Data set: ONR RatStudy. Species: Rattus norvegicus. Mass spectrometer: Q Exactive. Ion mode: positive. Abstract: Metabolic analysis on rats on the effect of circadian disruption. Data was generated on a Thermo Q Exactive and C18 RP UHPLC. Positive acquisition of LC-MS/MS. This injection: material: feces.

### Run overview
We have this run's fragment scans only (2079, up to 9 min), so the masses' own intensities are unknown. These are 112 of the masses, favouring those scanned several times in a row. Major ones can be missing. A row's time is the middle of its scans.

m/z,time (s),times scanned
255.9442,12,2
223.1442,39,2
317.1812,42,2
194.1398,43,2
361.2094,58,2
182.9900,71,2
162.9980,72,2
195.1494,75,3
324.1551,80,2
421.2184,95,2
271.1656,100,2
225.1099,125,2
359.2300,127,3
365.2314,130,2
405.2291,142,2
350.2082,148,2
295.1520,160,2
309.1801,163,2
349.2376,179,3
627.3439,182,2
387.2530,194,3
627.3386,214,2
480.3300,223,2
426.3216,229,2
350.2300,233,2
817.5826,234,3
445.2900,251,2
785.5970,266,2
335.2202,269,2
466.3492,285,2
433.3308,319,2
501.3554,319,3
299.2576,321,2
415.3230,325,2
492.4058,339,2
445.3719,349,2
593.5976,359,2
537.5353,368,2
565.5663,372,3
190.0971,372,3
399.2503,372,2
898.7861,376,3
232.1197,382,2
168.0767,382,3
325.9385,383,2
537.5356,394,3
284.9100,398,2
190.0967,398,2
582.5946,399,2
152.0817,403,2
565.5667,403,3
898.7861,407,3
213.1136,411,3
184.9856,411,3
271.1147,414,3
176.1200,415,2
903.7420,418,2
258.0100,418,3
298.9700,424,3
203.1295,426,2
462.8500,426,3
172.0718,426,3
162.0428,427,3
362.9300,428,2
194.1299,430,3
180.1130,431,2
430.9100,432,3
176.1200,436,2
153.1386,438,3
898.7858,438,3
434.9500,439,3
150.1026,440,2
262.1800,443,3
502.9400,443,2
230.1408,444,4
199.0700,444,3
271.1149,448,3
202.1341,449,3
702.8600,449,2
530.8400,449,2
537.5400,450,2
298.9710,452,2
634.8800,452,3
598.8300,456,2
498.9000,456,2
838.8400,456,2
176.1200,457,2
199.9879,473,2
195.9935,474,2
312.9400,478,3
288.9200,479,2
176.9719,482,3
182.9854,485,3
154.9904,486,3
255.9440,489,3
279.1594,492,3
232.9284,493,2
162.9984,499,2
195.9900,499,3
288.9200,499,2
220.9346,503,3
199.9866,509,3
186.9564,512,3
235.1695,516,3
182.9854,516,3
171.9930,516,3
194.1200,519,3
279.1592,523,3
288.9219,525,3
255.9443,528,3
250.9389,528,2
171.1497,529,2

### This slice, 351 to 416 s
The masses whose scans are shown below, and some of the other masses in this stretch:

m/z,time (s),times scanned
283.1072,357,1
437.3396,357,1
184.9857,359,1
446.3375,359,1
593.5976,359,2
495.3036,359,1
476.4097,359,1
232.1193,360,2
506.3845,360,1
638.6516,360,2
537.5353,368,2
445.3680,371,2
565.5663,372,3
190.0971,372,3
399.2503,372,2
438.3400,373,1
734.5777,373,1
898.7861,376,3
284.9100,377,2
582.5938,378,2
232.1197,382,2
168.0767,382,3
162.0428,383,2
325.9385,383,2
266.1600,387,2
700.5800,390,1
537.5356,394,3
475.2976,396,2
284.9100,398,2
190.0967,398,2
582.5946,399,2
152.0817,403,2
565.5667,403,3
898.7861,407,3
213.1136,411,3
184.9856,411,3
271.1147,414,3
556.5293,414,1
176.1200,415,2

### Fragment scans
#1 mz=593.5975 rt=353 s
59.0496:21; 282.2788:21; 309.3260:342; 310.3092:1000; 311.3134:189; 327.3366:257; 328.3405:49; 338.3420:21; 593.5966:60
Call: [M+H]+ of C38H76N2O2; probably CCCCCCCCCCCCCCCCCC(=O)NCCNC(=O)CCCCCCCCCCCCCCCCC or a near isomer. Likely class: Fatty Acyls.
Annotated peaks:
  593.5966: precursor
  327.3366: C20H43N2O+
  310.3092: C20H40NO+
  309.3260: C20H41N2+

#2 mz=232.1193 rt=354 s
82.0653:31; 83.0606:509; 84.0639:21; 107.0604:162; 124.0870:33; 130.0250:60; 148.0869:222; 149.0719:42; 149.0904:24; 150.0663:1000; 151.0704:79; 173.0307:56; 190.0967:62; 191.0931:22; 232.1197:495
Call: C11H14N5O+; most likely C11H13N5O as [M+H]+. No structure assigned.
Annotated peaks:
  232.1197: precursor
  190.0967: C10H12N3O+ (loss of CH2N2)
  150.0663: C7H8N3O+ (loss of C4H6N2)
  149.0719: C8H9N2O+ (loss of C3H5N3)
  148.0869: C8H10N3+ (loss of C3H4N2O)
  107.0604: C6H7N2+ (loss of C5H7N3O)
  83.0606: C4H7N2+ (loss of C7H7N3O)

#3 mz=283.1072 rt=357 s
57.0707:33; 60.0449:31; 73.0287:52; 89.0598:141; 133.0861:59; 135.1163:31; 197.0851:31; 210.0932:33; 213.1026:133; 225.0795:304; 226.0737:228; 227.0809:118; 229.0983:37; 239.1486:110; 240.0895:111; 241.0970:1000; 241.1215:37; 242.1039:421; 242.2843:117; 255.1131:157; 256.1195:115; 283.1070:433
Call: C16H15N2O3+; most likely C16H14N2O3 as [M+H]+. No structure assigned. This scan alone may not settle the call.
Annotated peaks:
  283.1070: precursor
  255.1131: C15H15N2O2+ (loss of CO)
  242.1039: C14H14N2O2+•
  241.0970: C14H13N2O2+ (loss of C2H2O)
  240.0895: C14H12N2O2+•
  227.0809: C13H11N2O2+ (loss of C3H4O)
  226.0737: C13H10N2O2+•
  225.0795: C14H11NO2+•
  213.1026: C13H13N2O+ (loss of C3H2O2)
  73.0287: C3H5O2+

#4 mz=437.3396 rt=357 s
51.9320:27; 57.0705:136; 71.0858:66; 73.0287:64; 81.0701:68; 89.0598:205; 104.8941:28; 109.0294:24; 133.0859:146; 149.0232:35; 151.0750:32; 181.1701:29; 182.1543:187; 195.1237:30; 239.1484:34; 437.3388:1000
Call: Best ion formula, uncertain: C28H46NaO2+. This ion alone may not settle the call.
Annotated peaks:
  437.3388: precursor
  151.0750: C9H11O2+
  109.0294: C6H5O2+
  81.0701: C6H9+
  73.0287: C3H5O2+
  71.0858: C5H11+
  57.0705: C4H9+

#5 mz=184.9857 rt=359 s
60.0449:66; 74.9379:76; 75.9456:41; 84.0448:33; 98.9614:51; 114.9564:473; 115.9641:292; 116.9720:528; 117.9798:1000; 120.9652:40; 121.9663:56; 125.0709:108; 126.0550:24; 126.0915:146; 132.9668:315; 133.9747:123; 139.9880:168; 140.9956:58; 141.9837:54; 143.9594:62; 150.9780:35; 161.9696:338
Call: Reads as inorganic or metal-containing ion.

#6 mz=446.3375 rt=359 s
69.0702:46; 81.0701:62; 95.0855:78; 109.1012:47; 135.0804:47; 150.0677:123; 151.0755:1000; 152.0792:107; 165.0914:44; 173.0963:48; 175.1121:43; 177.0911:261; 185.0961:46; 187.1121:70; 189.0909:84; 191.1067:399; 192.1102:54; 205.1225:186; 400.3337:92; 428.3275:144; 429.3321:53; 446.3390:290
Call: Mass differences fit H2O to 428.3275. Candidate ion formulas, none certain: C26H44N3O3+, score 0.90. The first would be C26H43N3O3 as [M+H]+. Under C26H44N3O3+: fragments: 428.3275 C26H42N3O2+, 400.3337 C25H42N3O+, 205.1225 C13H17O2+, 191.1067 C12H15O2+, 189.0909 C12H13O2+, 187.1121 C13H15O+, 185.0961 C13H13O+, 177.0911 C11H13O2+, 175.1121 C12H15O+, 173.0963 C12H13O+, 165.0914 C10H13O2+, 151.0755 C9H11O2+, 135.0804 C9H11O+, 109.1012 C8H13+, 95.0855 C7H11+, 81.0701 C6H9+, 69.0702 C5H9+. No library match.

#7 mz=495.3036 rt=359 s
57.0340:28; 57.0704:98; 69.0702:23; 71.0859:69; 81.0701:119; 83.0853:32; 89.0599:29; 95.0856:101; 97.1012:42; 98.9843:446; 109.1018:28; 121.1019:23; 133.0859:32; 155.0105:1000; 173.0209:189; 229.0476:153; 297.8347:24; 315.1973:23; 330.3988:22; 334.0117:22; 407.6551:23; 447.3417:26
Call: Best ion formula, uncertain: C29H45NaO3P+. This ion alone may not settle the call.

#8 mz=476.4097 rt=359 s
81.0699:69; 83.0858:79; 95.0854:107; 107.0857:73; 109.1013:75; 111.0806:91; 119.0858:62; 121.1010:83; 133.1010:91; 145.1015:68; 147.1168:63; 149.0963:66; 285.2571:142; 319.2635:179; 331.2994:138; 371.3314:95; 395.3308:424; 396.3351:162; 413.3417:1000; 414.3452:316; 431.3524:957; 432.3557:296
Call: Best ion formula, uncertain: C30H54NO3+.
Annotated peaks:
  431.3524: C28H47O3+ (loss of C2H7N)
  413.3417: C28H45O2+
  395.3308: C28H43O+
  371.3314: C26H43O+ (loss of C4H11NO2)
  331.2994: C23H39O+ (loss of C7H15NO2)
  319.2635: C21H35O2+ (loss of C9H19NO)
  285.2571: C21H33+ (loss of C9H21NO3)
  149.0963: C10H13O+
  147.1168: C11H15+
  145.1015: C11H13+
  133.1010: C10H13+
  121.1010: C9H13+
  119.0858: C9H11+
  111.0806: C7H11O+
  109.1013: C8H13+
  107.0857: C8H11+
  95.0854: C7H11+
  83.0858: C6H11+
  81.0699: C6H9+

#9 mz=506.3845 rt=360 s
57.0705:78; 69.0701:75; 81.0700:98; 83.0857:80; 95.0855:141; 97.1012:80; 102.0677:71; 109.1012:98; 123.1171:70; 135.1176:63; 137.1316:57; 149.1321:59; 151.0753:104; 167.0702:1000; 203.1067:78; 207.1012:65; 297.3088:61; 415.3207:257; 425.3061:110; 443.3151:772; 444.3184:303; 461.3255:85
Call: Best ion formula, uncertain: C30H52NO5+.
Annotated peaks:
  461.3255: C28H45O5+ (loss of C2H7N)
  443.3151: C28H43O4+
  425.3061: C28H41O3+
  415.3207: C27H43O3+ (loss of C3H9NO2)
  207.1012: C12H15O3+
  203.1067: C13H15O2+
  167.0702: C9H11O3+
  151.0753: C9H11O2+
  149.1321: C11H17+
  137.1316: C10H17+
  135.1176: C10H15+
  123.1171: C9H15+
  109.1012: C8H13+
  97.1012: C7H13+
  95.0855: C7H11+
  83.0857: C6H11+
  81.0700: C6H9+
  69.0701: C5H9+
  57.0705: C4H9+

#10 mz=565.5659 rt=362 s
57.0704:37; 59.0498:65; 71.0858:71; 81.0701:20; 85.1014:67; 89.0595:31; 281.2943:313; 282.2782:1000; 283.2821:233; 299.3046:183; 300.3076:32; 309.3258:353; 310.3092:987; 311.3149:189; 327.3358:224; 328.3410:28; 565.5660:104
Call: [M+H]+ of C36H72N2O2; probably N-[2-(hexadecanoylamino)ethyl]octadecanamide, CCCCCCCCCCCCCCCCCC(=O)NCCNC(=O)CCCCCCCCCCCCCCC or a near isomer. Likely class: Fatty Acyls.
Annotated peaks:
  565.5660: precursor
  327.3358: C20H43N2O+
  310.3092: C20H40NO+
  309.3258: C20H41N2+
  299.3046: C18H39N2O+
  282.2782: C18H36NO+
  281.2943: C18H37N2+
  85.1014: C6H13+
  71.0858: C5H11+
  59.0498: C3H7O+

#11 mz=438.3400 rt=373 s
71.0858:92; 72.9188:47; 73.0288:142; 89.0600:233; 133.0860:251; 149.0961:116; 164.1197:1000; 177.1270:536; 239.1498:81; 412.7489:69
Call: Fragments with one fitting formula: 89.0600 C4H9O2+, 73.0288 C3H5O2+, 71.0858 C5H11+. Candidate ion formulas, none certain: C22H48NO7+, score 0.26. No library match.

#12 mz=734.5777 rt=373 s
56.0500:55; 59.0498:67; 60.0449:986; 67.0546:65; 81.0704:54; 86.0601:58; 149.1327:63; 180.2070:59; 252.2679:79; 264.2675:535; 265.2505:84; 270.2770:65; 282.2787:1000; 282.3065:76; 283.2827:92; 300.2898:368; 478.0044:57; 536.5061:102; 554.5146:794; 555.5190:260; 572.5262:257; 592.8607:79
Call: C40H80NO10+; most likely C40H79NO10 as [M+H]+. No structure assigned.
Annotated peaks:
  572.5262: C34H70NO5+ (loss of C6H10O5)
  554.5146: C34H68NO4+ (loss of C6H12O6)
  536.5061: C34H66NO3+ (loss of C6H14O7)
  300.2898: C18H38NO2+
  282.2787: C18H36NO+
  264.2675: C18H34N+
  252.2679: C17H34N+
  149.1327: C11H17+
  86.0601: C4H8NO+
  81.0704: C6H9+
  67.0546: C5H7+
  60.0449: C2H6NO+
  59.0498: C3H7O+
  56.0500: C3H6N+

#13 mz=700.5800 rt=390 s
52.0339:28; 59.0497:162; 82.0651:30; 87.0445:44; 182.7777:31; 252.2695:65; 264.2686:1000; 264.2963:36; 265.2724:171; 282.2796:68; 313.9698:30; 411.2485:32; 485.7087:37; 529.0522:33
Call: Fragments with one fitting formula: 59.0497 C3H7O+. Candidate ion formulas, none certain: C44H79NO3P+, score 0.13. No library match.

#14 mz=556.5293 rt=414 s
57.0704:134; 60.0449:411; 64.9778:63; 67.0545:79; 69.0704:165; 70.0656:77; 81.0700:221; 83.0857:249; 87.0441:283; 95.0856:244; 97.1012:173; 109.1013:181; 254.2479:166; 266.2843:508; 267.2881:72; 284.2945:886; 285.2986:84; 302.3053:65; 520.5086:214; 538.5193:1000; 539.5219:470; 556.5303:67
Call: C34H70NO4+; most likely C34H69NO4 as [M+H]+. No structure assigned. Likely class: Sphingolipids.
Annotated peaks:
  556.5303: precursor
  538.5193: C34H68NO3+ (loss of H2O)
  520.5086: C34H66NO2+ (loss of 2 H2O)
  302.3053: C18H40NO2+
  284.2945: C18H38NO+
  266.2843: C18H36N+
  254.2479: C16H32NO+
  109.1013: C8H13+
  97.1012: C7H13+
  95.0856: C7H11+
  87.0441: C4H7O2+
  83.0857: C6H11+
  81.0700: C6H9+
  70.0656: C4H8N+
  69.0704: C5H9+
  67.0545: C5H7+
  60.0449: C2H6NO+
  57.0704: C4H9+

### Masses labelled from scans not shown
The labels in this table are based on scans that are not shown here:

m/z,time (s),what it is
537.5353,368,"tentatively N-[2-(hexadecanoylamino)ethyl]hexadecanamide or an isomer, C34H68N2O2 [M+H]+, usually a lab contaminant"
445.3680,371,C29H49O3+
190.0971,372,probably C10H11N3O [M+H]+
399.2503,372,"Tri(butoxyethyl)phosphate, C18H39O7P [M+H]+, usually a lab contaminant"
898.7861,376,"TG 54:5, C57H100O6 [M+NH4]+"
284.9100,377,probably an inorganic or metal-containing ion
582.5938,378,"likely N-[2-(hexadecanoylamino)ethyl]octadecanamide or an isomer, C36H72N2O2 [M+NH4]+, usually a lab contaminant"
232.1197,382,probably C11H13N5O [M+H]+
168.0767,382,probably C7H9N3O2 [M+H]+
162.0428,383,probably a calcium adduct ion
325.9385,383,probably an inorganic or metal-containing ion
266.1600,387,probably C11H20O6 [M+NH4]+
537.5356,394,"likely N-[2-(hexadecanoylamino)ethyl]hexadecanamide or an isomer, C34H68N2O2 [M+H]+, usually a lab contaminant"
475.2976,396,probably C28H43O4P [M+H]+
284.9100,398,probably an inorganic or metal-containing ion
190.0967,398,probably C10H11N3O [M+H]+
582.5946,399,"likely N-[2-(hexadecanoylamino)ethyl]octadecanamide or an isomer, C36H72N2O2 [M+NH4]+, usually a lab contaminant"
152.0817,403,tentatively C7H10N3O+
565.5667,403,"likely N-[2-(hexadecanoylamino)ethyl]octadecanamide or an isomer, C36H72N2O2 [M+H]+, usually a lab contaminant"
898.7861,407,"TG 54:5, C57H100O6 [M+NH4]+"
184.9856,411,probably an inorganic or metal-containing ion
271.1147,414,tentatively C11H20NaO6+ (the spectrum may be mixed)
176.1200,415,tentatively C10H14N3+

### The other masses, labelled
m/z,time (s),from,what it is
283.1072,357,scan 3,probably C16H14N2O3 [M+H]+
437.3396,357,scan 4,tentatively C28H46NaO2+
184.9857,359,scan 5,probably an inorganic or metal-containing ion
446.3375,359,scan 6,no label
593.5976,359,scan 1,"likely CCCCCCCCCCCCCCCCCC(=O)NCCNC(=O)CCCCCCCCCCCCCCCCC or an isomer, C38H76N2O2 [M+H]+, usually a lab contaminant"
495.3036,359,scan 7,tentatively C29H45NaO3P+
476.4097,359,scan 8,tentatively C30H54NO3+
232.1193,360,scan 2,probably C11H13N5O [M+H]+
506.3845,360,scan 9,tentatively C30H52NO5+
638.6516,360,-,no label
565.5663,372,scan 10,"likely N-[2-(hexadecanoylamino)ethyl]octadecanamide or an isomer, C36H72N2O2 [M+H]+, usually a lab contaminant"
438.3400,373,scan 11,no label
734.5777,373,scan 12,probably C40H79NO10 [M+H]+
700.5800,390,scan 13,no label
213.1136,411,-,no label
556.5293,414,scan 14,probably C34H69NO4 [M+H]+